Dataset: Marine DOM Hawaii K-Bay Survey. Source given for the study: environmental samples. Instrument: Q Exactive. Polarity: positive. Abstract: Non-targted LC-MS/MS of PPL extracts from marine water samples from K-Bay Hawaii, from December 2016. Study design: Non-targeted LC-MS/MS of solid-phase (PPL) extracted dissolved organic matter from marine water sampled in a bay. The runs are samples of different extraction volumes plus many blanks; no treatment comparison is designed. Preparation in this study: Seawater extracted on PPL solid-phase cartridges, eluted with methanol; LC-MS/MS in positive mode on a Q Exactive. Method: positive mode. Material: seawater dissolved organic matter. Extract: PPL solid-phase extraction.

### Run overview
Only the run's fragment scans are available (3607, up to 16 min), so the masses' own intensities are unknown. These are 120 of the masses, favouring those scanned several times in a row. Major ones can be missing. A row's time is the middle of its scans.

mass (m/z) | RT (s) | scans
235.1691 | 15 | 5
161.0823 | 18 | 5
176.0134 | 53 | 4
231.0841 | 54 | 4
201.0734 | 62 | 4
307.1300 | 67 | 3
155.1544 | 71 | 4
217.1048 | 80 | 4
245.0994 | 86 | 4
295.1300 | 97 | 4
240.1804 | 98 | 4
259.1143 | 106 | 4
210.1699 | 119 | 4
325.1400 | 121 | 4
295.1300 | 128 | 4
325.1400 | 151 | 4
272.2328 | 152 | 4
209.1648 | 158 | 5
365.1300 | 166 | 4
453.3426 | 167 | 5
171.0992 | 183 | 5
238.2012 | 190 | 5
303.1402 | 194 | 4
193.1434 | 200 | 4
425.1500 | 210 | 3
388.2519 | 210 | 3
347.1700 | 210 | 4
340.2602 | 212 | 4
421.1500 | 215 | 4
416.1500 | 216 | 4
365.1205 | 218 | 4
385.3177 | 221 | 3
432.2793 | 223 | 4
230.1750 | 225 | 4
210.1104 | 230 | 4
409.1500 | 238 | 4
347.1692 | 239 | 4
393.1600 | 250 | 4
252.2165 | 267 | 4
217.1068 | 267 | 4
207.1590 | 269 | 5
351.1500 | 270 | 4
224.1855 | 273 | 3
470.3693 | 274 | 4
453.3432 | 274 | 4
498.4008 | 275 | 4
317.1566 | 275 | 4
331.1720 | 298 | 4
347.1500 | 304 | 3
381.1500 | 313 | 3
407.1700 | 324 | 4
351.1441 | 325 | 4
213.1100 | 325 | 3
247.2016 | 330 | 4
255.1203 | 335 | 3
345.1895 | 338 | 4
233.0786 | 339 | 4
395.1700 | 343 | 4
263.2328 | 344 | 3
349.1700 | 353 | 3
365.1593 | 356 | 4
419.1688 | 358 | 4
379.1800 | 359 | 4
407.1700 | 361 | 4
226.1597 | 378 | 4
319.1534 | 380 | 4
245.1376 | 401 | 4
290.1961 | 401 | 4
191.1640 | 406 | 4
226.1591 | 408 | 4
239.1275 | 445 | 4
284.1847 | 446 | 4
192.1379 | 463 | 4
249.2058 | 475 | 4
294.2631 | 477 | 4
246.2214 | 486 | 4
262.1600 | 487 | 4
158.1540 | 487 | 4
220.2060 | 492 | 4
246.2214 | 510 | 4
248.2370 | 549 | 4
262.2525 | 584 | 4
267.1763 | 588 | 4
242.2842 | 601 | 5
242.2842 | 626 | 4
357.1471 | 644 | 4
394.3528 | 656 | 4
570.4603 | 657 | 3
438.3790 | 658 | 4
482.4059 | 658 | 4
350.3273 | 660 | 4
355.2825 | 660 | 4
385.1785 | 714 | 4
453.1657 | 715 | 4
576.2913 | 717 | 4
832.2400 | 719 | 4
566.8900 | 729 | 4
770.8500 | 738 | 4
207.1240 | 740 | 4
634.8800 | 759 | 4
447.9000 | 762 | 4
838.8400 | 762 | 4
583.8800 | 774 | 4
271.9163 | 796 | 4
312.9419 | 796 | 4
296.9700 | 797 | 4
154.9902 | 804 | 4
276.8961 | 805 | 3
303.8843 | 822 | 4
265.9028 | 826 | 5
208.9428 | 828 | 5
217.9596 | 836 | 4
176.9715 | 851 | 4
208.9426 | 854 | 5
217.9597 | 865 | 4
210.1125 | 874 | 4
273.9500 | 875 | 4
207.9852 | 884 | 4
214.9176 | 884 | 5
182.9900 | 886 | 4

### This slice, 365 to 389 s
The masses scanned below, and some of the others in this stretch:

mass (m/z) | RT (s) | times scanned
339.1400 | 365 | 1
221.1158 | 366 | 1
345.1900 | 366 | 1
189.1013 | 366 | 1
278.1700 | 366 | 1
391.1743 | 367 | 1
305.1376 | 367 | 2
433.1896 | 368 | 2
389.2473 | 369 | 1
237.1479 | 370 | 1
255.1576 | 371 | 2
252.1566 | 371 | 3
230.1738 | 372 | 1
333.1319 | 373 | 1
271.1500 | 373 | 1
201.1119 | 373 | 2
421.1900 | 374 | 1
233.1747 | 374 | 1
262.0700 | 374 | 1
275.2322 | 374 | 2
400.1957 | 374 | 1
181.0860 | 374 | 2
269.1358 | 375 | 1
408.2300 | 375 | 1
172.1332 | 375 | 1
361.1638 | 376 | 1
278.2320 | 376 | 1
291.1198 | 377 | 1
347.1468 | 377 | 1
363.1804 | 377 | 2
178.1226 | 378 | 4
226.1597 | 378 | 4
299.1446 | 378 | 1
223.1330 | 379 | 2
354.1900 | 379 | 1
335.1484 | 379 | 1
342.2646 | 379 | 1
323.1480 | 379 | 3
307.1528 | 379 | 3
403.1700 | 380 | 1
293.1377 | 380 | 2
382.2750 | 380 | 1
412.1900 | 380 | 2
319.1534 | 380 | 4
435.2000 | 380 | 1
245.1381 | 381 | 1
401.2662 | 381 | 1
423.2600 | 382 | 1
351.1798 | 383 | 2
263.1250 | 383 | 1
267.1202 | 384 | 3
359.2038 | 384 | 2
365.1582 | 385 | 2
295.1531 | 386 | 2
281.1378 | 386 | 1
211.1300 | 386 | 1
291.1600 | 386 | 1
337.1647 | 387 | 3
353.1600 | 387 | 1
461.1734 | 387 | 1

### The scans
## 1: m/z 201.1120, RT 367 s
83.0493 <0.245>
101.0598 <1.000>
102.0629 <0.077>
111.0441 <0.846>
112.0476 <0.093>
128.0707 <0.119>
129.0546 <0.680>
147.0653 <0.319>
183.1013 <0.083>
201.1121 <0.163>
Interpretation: Ion formula C10H17O4+; adduct and structure open. Confidence 1.00.
Peak assignments:
- 83.0493 C5H7O+
- 101.0598 C5H9O2+
- 111.0441 C6H7O2+ (loss of C4H10O2)
- 129.0546 C6H9O3+ (loss of C4H8O)
- 147.0653 C6H11O4+ (loss of C4H6)
- 183.1013 C10H15O3+ (loss of H2O)
- 201.1121 C10H17O4+ precursor

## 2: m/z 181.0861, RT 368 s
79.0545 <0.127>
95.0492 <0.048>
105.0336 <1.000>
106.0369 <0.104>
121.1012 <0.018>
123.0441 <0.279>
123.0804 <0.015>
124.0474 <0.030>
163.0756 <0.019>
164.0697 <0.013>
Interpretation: C10H13O3+; most likely C10H12O3 as [M+H]+. No structure assigned. Confidence 0.99. Likely class: Benzene and substituted derivatives.
Structure candidates for C10H12O3 [M+H]+, most likely first:
- 28% 2-hydroxypropyl benzoate, CC(O)COC(=O)c1ccccc1
- 16% 1-hydroxypropan-2-yl benzoate, CC(CO)OC(=O)c1ccccc1
- 5% 3-hydroxypropyl benzoate, O=C(OCCCO)c1ccccc1
- 51% none of these
Peak assignments:
- 79.0545 C6H7+
- 95.0492 C6H7O+ (loss of C4H6O2)
- 105.0336 C7H5O+ (loss of C3H8O2)
- 123.0441 C7H7O2+ (loss of C3H6O)

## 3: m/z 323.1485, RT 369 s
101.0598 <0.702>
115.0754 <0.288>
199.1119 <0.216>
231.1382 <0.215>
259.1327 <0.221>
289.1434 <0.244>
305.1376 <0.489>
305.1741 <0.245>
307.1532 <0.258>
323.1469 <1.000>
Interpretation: C17H23O6+; most likely C17H22O6 as [M+H]+. No structure assigned. Confidence 0.83.
Peak assignments:
- 101.0598 C5H9O2+
- 115.0754 C6H11O2+
- 199.1119 C14H15O+
- 231.1382 C15H19O2+ (loss of C2H4O4)
- 259.1327 C16H19O3+ (loss of CH2O2 + H2O)
- 305.1376 C17H21O5+ (loss of H2O)
- 323.1469 C17H23O6+ precursor

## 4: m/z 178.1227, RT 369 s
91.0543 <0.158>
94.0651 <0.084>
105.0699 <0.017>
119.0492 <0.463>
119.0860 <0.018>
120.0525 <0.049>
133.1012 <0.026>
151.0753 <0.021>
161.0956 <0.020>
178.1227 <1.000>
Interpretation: Ion formula C11H16NO+; adduct and structure open. Confidence 1.00.
Structure candidates, most likely first:
- 20% (2-formylphenyl)methyl-trimethylazanium, C[N+](C)(C)Cc1ccccc1C=O as [M]+
- 15% trimethyl-(4-methylbenzoyl)azanium, Cc1ccc(C(=O)[N+](C)(C)C)cc1 as [M]+
- 3% 3-methyl-N-propylbenzamide, CCCNC(=O)c1cccc(C)c1 as [M+H]+
- 62% none of these
Peak assignments:
- 91.0543 C7H7+ (loss of C4H9NO)
- 94.0651 C6H8N+ (loss of C5H8O)
- 119.0492 C8H7O+ (loss of C3H9N)
- 133.1012 C10H13+ (loss of CH3NO)
- 161.0956 C11H13O+ (loss of NH3)
- 178.1227 C11H16NO+ precursor

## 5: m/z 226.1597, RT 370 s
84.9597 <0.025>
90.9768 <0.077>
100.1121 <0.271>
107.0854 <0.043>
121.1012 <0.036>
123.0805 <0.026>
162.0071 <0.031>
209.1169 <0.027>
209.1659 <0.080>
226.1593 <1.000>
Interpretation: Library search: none. Formula candidates: C16H20N+ 0.11. Fragments with one fitting formula: 121.1012 C9H13+, 107.0854 C8H11+.

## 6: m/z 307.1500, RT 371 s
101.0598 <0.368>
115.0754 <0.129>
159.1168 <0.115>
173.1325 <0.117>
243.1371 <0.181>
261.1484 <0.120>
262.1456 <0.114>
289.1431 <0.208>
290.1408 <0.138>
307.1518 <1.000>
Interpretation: Tentative composition C15H24NaO5+. Confidence 0.66.
Peak assignments:
- 101.0598 C5H9O2+
- 115.0754 C6H11O2+
- 159.1168 C12H15+
- 173.1325 C13H17+
- 243.1371 C14H20NaO2+ (loss of CH2O2 + H2O)
- 289.1431 C15H22NaO4+ (loss of H2O)
- 307.1518 C15H24NaO5+ precursor

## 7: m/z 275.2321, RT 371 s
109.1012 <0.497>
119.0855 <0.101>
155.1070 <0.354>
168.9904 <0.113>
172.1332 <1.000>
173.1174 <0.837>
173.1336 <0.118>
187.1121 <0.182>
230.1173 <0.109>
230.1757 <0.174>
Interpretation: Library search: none. Formula candidates: C14H31N2O3+ 0.17. Mass differences fit C2H7N to 230.1757.

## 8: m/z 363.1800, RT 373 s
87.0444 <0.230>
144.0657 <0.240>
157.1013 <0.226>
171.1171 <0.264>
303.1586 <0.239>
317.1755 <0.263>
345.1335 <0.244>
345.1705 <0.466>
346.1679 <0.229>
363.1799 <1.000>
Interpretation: Ion formula C20H27O6+; adduct and structure open. Confidence 0.99.
Peak assignments:
- 87.0444 C4H7O2+
- 157.1013 C12H13+
- 171.1171 C13H15+
- 303.1586 C18H23O4+ (loss of C2H4O2)
- 317.1755 C19H25O4+ (loss of CH2O2)
- 345.1705 C20H25O5+ (loss of H2O)
- 363.1799 C20H27O6+ precursor

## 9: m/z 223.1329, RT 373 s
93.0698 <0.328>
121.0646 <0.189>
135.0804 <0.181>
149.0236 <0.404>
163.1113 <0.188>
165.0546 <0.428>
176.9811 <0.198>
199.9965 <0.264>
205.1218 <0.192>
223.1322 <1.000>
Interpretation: C13H19O3+; most likely C13H18O3 as [M+H]+. No structure assigned. Confidence 0.83.
Peak assignments:
- 93.0698 C7H9+
- 121.0646 C8H9O+
- 135.0804 C9H11O+ (loss of C4H8O2)
- 163.1113 C11H15O+ (loss of C2H4O2)
- 165.0546 C9H9O3+ (loss of C4H10)
- 205.1218 C13H17O2+ (loss of H2O)
- 223.1322 C13H19O3+ precursor

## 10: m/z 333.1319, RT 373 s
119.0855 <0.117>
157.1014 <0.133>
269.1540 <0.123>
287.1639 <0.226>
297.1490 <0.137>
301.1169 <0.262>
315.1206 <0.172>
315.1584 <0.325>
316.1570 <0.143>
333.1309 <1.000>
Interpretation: Tentative composition C16H22NaO6+. Another ion of the same compound would help confirm this. Confidence 0.69.
Peak assignments:
- 119.0855 C9H11+
- 157.1014 C12H13+
- 315.1206 C16H20NaO5+ (loss of H2O)
- 333.1309 C16H22NaO6+ precursor

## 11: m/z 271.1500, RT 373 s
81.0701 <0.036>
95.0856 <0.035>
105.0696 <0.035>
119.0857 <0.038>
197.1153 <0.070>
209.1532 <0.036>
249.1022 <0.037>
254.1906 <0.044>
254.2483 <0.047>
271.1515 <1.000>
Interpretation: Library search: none. Formula: undetermined. Fragments with one fitting formula: 119.0857 C9H11+, 105.0696 C8H9+, 95.0856 C7H11+, 81.0701 C6H9+.

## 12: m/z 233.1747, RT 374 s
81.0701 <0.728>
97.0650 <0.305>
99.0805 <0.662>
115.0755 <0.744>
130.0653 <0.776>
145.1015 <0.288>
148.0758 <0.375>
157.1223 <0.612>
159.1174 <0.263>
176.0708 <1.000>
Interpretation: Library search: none. Formula: undetermined. Fragments with one fitting formula: 130.0653 C9H8N+. Possible markers: 130.0653 (indole methylene).

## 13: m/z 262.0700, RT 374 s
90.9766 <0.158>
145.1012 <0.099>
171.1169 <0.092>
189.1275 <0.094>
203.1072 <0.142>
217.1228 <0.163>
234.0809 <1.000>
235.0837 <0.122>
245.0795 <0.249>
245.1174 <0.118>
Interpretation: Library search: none. Formula: undetermined.

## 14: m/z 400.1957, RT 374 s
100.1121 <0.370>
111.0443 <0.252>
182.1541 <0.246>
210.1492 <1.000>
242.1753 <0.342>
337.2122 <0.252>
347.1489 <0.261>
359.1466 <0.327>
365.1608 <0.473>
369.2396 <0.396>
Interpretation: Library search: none. Formula: undetermined. Mass differences fit H2O + NH3 to 365.1608. Fragments with one fitting formula: 100.1121 C6H14N+.

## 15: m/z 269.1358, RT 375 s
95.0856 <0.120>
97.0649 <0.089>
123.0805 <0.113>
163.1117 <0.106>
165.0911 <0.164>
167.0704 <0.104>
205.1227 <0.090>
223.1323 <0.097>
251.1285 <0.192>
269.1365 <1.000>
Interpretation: Tentative composition C12H22NaO5+. Another ion of the same compound would help confirm this. Confidence 0.75.
Peak assignments:
- 95.0856 C7H11+
- 97.0649 C6H9O+
- 123.0805 C8H11O+
- 163.1117 C11H15O+
- 165.0911 C10H13O2+
- 167.0704 C9H11O3+
- 269.1365 C12H22NaO5+ precursor

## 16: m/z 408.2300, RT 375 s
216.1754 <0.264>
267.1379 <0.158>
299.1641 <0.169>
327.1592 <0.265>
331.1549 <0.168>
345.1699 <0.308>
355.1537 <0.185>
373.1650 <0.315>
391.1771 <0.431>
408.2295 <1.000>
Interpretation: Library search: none. Formula: undetermined.

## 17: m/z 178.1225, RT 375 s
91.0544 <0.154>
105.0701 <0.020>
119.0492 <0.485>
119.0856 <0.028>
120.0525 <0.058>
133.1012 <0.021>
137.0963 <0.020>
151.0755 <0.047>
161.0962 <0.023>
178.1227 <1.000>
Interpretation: Ion formula C11H16NO+; adduct and structure open. Confidence 1.00.
Peak assignments:
- 91.0544 C7H7+ (loss of C4H9NO)
- 105.0701 C8H9+ (loss of C3H7NO)
- 119.0492 C8H7O+ (loss of C3H9N)
- 119.0856 C9H11+ (loss of C2H5NO)
- 133.1012 C10H13+ (loss of CH3NO)
- 137.0963 C9H13O+ (loss of C2H3N)
- 161.0962 C11H13O+ (loss of NH3)
- 178.1227 C11H16NO+ precursor

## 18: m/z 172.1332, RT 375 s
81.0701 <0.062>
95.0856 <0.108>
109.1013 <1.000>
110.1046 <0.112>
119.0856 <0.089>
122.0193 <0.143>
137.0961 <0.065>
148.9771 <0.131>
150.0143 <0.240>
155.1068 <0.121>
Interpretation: C9H18NO2+; most likely C9H14O2 as [M+NH4]+. No structure assigned. Confidence 0.95.
Peak assignments:
- 81.0701 C6H9+ (loss of C3H9NO2)
- 95.0856 C7H11+ (loss of C2H7NO2)
- 109.1013 C8H13+ (loss of CH5NO2)
- 119.0856 C9H11+ (loss of 2 H2O + NH3)
- 137.0961 C9H13O+ (loss of H2O + NH3)
- 155.1068 C9H15O2+ (loss of NH3)

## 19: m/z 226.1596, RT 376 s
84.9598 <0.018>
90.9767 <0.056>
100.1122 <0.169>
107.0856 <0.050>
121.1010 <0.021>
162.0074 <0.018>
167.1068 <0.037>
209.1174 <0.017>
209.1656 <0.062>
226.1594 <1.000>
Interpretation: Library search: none. Formula: undetermined. Fragments with one fitting formula: 121.1010 C9H13+, 107.0856 C8H11+.

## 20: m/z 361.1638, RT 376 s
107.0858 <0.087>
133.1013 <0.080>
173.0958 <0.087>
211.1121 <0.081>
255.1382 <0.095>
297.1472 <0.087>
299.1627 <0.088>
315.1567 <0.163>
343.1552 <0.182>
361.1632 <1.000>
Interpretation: C20H25O6+; most likely C20H24O6 as [M+H]+. No structure assigned. Confidence 0.83.
Peak assignments:
- 107.0858 C8H11+
- 133.1013 C10H13+
- 173.0958 C12H13O+
- 211.1121 C15H15O+
- 255.1382 C17H19O2+
- 297.1472 C19H21O3+ (loss of CH2O2 + H2O)
- 299.1627 C19H23O3+ (loss of CH2O3)
- 343.1552 C20H23O5+ (loss of H2O)
- 361.1632 C20H25O6+ precursor

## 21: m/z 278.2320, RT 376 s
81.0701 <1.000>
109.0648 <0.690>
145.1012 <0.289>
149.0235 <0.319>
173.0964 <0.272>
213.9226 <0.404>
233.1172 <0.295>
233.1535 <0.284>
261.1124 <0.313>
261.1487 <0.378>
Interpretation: Tentative composition C14H32NO4+. This spectrum alone may not be enough to confirm it.

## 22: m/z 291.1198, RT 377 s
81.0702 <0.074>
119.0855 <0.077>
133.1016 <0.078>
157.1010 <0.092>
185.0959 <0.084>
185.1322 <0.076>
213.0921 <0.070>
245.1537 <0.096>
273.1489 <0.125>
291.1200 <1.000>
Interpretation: Tentative composition C14H20NaO5+. Confidence 0.75.
Peak assignments:
- 81.0702 C6H9+
- 119.0855 C9H11+
- 133.1016 C10H13+
- 157.1010 C12H13+
- 185.0959 C13H13O+
- 213.0921 C14H13O2+
- 291.1200 C14H20NaO5+ precursor

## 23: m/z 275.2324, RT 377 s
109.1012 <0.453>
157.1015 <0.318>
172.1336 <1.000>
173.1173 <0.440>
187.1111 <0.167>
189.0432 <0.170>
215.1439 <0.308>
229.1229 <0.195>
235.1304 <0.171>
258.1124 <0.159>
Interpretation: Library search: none. Formula: undetermined.

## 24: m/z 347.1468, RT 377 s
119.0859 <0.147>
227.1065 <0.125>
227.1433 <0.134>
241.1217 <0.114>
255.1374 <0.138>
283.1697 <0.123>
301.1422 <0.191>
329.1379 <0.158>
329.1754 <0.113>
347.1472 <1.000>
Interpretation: Tentative composition C17H24NaO6+. Another ion of the same compound would help confirm this. Confidence 0.90.
Peak assignments:
- 119.0859 C9H11+
- 227.1065 C15H15O2+
- 227.1433 C16H19O+
- 241.1217 C16H17O2+
- 301.1422 C16H22NaO4+ (loss of CH2O2)
- 329.1379 C17H22NaO5+ (loss of H2O)
- 347.1472 C17H24NaO6+ precursor

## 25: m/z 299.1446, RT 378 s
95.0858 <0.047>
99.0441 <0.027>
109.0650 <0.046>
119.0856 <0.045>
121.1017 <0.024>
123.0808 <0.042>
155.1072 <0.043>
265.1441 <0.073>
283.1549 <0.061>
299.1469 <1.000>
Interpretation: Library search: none. Formula: undetermined. Fragments with one fitting formula: 155.1072 C9H15O2+, 121.1017 C9H13+, 119.0856 C9H11+, 95.0858 C7H11+.

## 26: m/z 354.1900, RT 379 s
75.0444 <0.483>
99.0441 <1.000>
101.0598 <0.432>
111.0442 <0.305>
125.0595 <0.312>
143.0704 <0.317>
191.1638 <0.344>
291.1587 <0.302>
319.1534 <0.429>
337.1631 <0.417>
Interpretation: C18H28NO6+; most likely C18H24O6 as [M+NH4]+. No structure assigned. Confidence 0.94.
Peak assignments:
- 75.0444 C3H7O2+
- 99.0441 C5H7O2+
- 101.0598 C5H9O2+
- 111.0442 C6H7O2+
- 125.0595 C7H9O2+
- 143.0704 C7H11O3+
- 191.1638 C10H23O3+
- 291.1587 C17H23O4+ (loss of CH5NO2)
- 319.1534 C18H23O5+ (loss of H2O + NH3)
- 337.1631 C18H25O6+ (loss of NH3)

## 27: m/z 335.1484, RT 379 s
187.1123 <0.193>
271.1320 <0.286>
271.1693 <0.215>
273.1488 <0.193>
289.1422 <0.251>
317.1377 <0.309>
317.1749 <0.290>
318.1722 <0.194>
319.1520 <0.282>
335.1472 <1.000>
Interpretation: Ion formula C18H23O6+; adduct and structure open. May be an in-source fragment. Confidence 0.93.
Peak assignments:
- 187.1123 C13H15O+
- 271.1320 C17H19O3+ (loss of CH2O2 + H2O)
- 273.1488 C17H21O3+ (loss of CH2O3)
- 289.1422 C17H21O4+ (loss of CH2O2)
- 317.1377 C18H21O5+ (loss of H2O)
- 335.1472 C18H23O6+ precursor

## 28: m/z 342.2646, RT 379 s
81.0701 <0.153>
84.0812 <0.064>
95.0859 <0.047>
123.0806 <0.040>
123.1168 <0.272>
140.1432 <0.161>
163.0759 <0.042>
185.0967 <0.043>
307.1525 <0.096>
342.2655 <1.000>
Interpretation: Ion formula C19H36NO4+; adduct and structure open. Confidence 0.96.
Peak assignments:
- 81.0701 C6H9+
- 84.0812 C5H10N+
- 95.0859 C7H11+
- 123.0806 C8H11O+
- 123.1168 C9H15+
- 140.1432 C9H18N+
- 163.0759 C10H11O2+
- 185.0967 C13H13O+
- 342.2655 C19H36NO4+ precursor

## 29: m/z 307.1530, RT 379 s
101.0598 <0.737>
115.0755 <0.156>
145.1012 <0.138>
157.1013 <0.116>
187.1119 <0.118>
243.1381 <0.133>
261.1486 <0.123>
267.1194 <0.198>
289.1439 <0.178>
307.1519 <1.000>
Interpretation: Tentative composition C15H24NaO5+. Confidence 0.74.
Peak assignments:
- 101.0598 C5H9O2+
- 115.0755 C6H11O2+
- 145.1012 C11H13+
- 157.1013 C12H13+
- 187.1119 C13H15O+
- 267.1194 C12H20NaO5+ (loss of C3H4)
- 307.1519 C15H24NaO5+ precursor

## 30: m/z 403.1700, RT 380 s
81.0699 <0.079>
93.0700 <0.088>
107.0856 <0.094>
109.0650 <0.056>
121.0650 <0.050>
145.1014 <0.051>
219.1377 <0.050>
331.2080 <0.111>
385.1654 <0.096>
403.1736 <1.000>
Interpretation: Tentative composition C20H28NaO7+. This scan alone may not settle the call. Confidence 0.74.
Peak assignments:
- 81.0699 C6H9+
- 93.0700 C7H9+
- 107.0856 C8H11+
- 109.0650 C7H9O+
- 121.0650 C8H9O+
- 145.1014 C11H13+
- 219.1377 C14H19O2+
- 403.1736 C20H28NaO7+ precursor

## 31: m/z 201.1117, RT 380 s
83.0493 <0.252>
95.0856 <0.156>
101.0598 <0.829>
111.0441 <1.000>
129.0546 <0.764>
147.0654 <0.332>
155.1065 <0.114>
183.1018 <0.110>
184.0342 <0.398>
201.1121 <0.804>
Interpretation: Ion formula C10H17O4+; adduct and structure open. Confidence 1.00.
Peak assignments:
- 83.0493 C5H7O+
- 95.0856 C7H11+
- 101.0598 C5H9O2+
- 111.0441 C6H7O2+ (loss of C4H10O2)
- 129.0546 C6H9O3+ (loss of C4H8O)
- 147.0654 C6H11O4+ (loss of C4H6)
- 155.1065 C9H15O2+ (loss of CH2O2)
- 183.1018 C10H15O3+ (loss of H2O)
- 201.1121 C10H17O4+ precursor

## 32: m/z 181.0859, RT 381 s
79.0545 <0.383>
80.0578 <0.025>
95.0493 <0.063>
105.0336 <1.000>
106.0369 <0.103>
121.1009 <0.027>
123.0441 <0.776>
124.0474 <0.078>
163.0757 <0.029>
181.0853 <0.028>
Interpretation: Ion formula C10H13O3+; adduct and structure open. Confidence 1.00. Likely class: Benzene and substituted derivatives.
Peak assignments:
- 79.0545 C6H7+
- 95.0493 C6H7O+ (loss of C4H6O2)
- 105.0336 C7H5O+ (loss of C3H8O2)
- 123.0441 C7H7O2+ (loss of C3H6O)
- 181.0853 C10H13O3+ precursor

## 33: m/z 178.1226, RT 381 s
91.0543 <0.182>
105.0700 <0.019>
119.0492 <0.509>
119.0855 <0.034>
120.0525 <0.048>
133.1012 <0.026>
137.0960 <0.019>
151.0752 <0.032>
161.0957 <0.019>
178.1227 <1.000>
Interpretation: Ion formula C11H16NO+; adduct and structure open. Confidence 1.00.
Peak assignments:
- 91.0543 C7H7+ (loss of C4H9NO)
- 119.0492 C8H7O+ (loss of C3H9N)
- 119.0855 C9H11+ (loss of C2H5NO)
- 133.1012 C10H13+ (loss of CH3NO)
- 178.1227 C11H16NO+ precursor

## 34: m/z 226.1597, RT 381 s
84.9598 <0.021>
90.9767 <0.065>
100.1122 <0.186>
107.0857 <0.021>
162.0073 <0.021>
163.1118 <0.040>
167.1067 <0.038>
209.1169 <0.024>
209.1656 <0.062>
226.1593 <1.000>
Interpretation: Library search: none. Formula: undetermined. Fragments with one fitting formula: 107.0857 C8H11+.

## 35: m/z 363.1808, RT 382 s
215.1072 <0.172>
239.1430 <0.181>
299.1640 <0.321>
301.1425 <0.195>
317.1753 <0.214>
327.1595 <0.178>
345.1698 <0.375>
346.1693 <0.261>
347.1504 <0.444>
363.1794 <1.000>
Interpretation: Ion formula C20H27O6+; adduct and structure open. Confidence 1.00.
Peak assignments:
- 215.1072 C14H15O2+
- 239.1430 C17H19O+
- 299.1640 C19H23O3+ (loss of CH2O2 + H2O)
- 301.1425 C18H21O4+ (loss of C2H6O2)
- 317.1753 C19H25O4+ (loss of CH2O2)
- 327.1595 C20H23O4+ (loss of 2 H2O)
- 345.1698 C20H25O5+ (loss of H2O)
- 347.1504 C19H23O6+ (loss of CH4)
- 363.1794 C20H27O6+ precursor

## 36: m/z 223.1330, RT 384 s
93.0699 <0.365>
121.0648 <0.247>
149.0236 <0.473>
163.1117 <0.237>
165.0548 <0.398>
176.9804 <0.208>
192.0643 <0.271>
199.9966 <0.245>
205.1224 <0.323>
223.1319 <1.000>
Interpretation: C13H19O3+; most likely C13H18O3 as [M+H]+. No structure assigned. Confidence 0.83.
Peak assignments:
- 93.0699 C7H9+
- 121.0648 C8H9O+
- 163.1117 C11H15O+ (loss of C2H4O2)
- 165.0548 C9H9O3+ (loss of C4H10)
- 205.1224 C13H17O2+ (loss of H2O)
- 223.1319 C13H19O3+ precursor

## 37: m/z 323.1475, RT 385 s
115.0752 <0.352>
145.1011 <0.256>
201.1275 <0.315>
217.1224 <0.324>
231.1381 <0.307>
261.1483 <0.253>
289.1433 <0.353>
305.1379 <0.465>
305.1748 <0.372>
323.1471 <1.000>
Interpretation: Tentative composition C17H23O6+. Confidence 0.81.
Peak assignments:
- 115.0752 C6H11O2+
- 145.1011 C11H13+
- 201.1275 C14H17O+
- 217.1224 C14H17O2+
- 231.1381 C15H19O2+ (loss of C2H4O4)
- 261.1483 C16H21O3+ (loss of CH2O3)
- 305.1379 C17H21O5+ (loss of H2O)
- 323.1471 C17H23O6+ precursor

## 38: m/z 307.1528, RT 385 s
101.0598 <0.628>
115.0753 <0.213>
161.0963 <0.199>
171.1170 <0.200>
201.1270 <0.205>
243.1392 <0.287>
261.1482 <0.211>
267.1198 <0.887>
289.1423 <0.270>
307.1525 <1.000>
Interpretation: Tentative composition C15H24NaO5+. Confidence 0.74.
Peak assignments:
- 101.0598 C5H9O2+
- 115.0753 C6H11O2+
- 161.0963 C11H13O+
- 171.1170 C13H15+
- 201.1270 C14H17O+
- 267.1198 C12H20NaO5+ (loss of C3H4)
- 289.1423 C15H22NaO4+ (loss of H2O)
- 307.1525 C15H24NaO5+ precursor

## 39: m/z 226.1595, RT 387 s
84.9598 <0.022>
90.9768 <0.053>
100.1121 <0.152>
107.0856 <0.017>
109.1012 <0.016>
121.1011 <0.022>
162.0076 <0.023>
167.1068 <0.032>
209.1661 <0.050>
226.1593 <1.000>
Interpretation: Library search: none. Formula: undetermined. Fragments with one fitting formula: 121.1011 C9H13+, 107.0856 C8H11+.

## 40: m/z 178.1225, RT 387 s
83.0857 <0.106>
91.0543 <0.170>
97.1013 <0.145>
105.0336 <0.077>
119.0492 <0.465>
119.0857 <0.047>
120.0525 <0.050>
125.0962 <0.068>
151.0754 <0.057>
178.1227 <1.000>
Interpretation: Ion formula C11H16NO+; adduct and structure open. Confidence 0.98.
Peak assignments:
- 83.0857 C6H11+ (loss of C5H5NO)
- 91.0543 C7H7+ (loss of C4H9NO)
- 97.1013 C7H13+ (loss of C4H3NO)
- 105.0336 C7H5O+ (loss of C4H11N)
- 119.0492 C8H7O+ (loss of C3H9N)
- 119.0857 C9H11+ (loss of C2H5NO)
- 125.0962 C8H13O+ (loss of C3H3N)
- 178.1227 C11H16NO+ precursor

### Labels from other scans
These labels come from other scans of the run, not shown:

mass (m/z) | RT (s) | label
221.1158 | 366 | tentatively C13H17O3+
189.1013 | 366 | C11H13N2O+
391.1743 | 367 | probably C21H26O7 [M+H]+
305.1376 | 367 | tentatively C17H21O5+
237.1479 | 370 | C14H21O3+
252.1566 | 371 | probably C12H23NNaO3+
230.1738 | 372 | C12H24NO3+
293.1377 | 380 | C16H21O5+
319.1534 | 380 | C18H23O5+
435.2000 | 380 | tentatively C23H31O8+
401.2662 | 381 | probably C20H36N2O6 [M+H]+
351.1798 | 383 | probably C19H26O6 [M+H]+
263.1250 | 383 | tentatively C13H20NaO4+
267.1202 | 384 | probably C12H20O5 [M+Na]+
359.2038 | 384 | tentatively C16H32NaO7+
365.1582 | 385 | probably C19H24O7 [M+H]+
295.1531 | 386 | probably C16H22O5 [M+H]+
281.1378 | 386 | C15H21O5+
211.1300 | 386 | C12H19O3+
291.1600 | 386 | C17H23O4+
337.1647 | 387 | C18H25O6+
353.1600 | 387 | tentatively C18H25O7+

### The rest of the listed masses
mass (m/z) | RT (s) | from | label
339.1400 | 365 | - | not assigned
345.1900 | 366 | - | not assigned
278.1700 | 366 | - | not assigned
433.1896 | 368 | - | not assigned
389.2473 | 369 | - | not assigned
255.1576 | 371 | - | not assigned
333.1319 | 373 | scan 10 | tentatively C16H22NaO6+
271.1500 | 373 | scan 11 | not assigned
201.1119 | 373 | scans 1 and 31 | C10H17O4+
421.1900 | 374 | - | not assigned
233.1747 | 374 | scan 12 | not assigned
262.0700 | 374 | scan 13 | not assigned
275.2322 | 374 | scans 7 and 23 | not assigned
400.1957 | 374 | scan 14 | not assigned
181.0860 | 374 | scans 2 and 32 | probably C10H12O3 [M+H]+
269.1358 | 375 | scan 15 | tentatively C12H22NaO5+
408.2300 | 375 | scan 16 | not assigned
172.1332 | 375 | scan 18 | probably C9H14O2 [M+NH4]+
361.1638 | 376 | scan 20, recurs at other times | probably C20H24O6 [M+H]+ (perhaps background, or a peak's tail)
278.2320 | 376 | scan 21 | tentatively C14H32NO4+
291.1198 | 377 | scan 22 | tentatively C14H20NaO5+
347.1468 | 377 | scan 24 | tentatively C17H24NaO6+
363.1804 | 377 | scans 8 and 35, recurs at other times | C20H27O6+ (perhaps background, or a peak's tail)
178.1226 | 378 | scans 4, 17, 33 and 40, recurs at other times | C11H16NO+ (perhaps background, or a peak's tail)
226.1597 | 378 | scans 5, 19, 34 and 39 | not assigned
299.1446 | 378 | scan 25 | not assigned
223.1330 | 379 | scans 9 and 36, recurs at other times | probably C13H18O3 [M+H]+ (perhaps background, or a peak's tail)
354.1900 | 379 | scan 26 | probably C18H24O6 [M+NH4]+
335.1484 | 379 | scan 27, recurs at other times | probably C18H23O6+ (perhaps background, or a peak's tail)
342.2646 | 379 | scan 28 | C19H36NO4+
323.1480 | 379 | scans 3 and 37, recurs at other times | probably C17H22O6 [M+H]+ (perhaps background, or a peak's tail)
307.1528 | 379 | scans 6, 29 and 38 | tentatively C15H24NaO5+
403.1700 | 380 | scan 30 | tentatively C20H28NaO7+
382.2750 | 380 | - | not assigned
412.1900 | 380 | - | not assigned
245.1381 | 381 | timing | probably [M+H]+ of the molecule that gives 267.1202 (C12H20O5)
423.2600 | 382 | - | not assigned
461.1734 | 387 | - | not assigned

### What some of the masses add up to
- At 384 s, 2 masses probably come from one molecule, C12H20O5: 267.1202 [M+Na]+ and 245.1381 [M+H]+.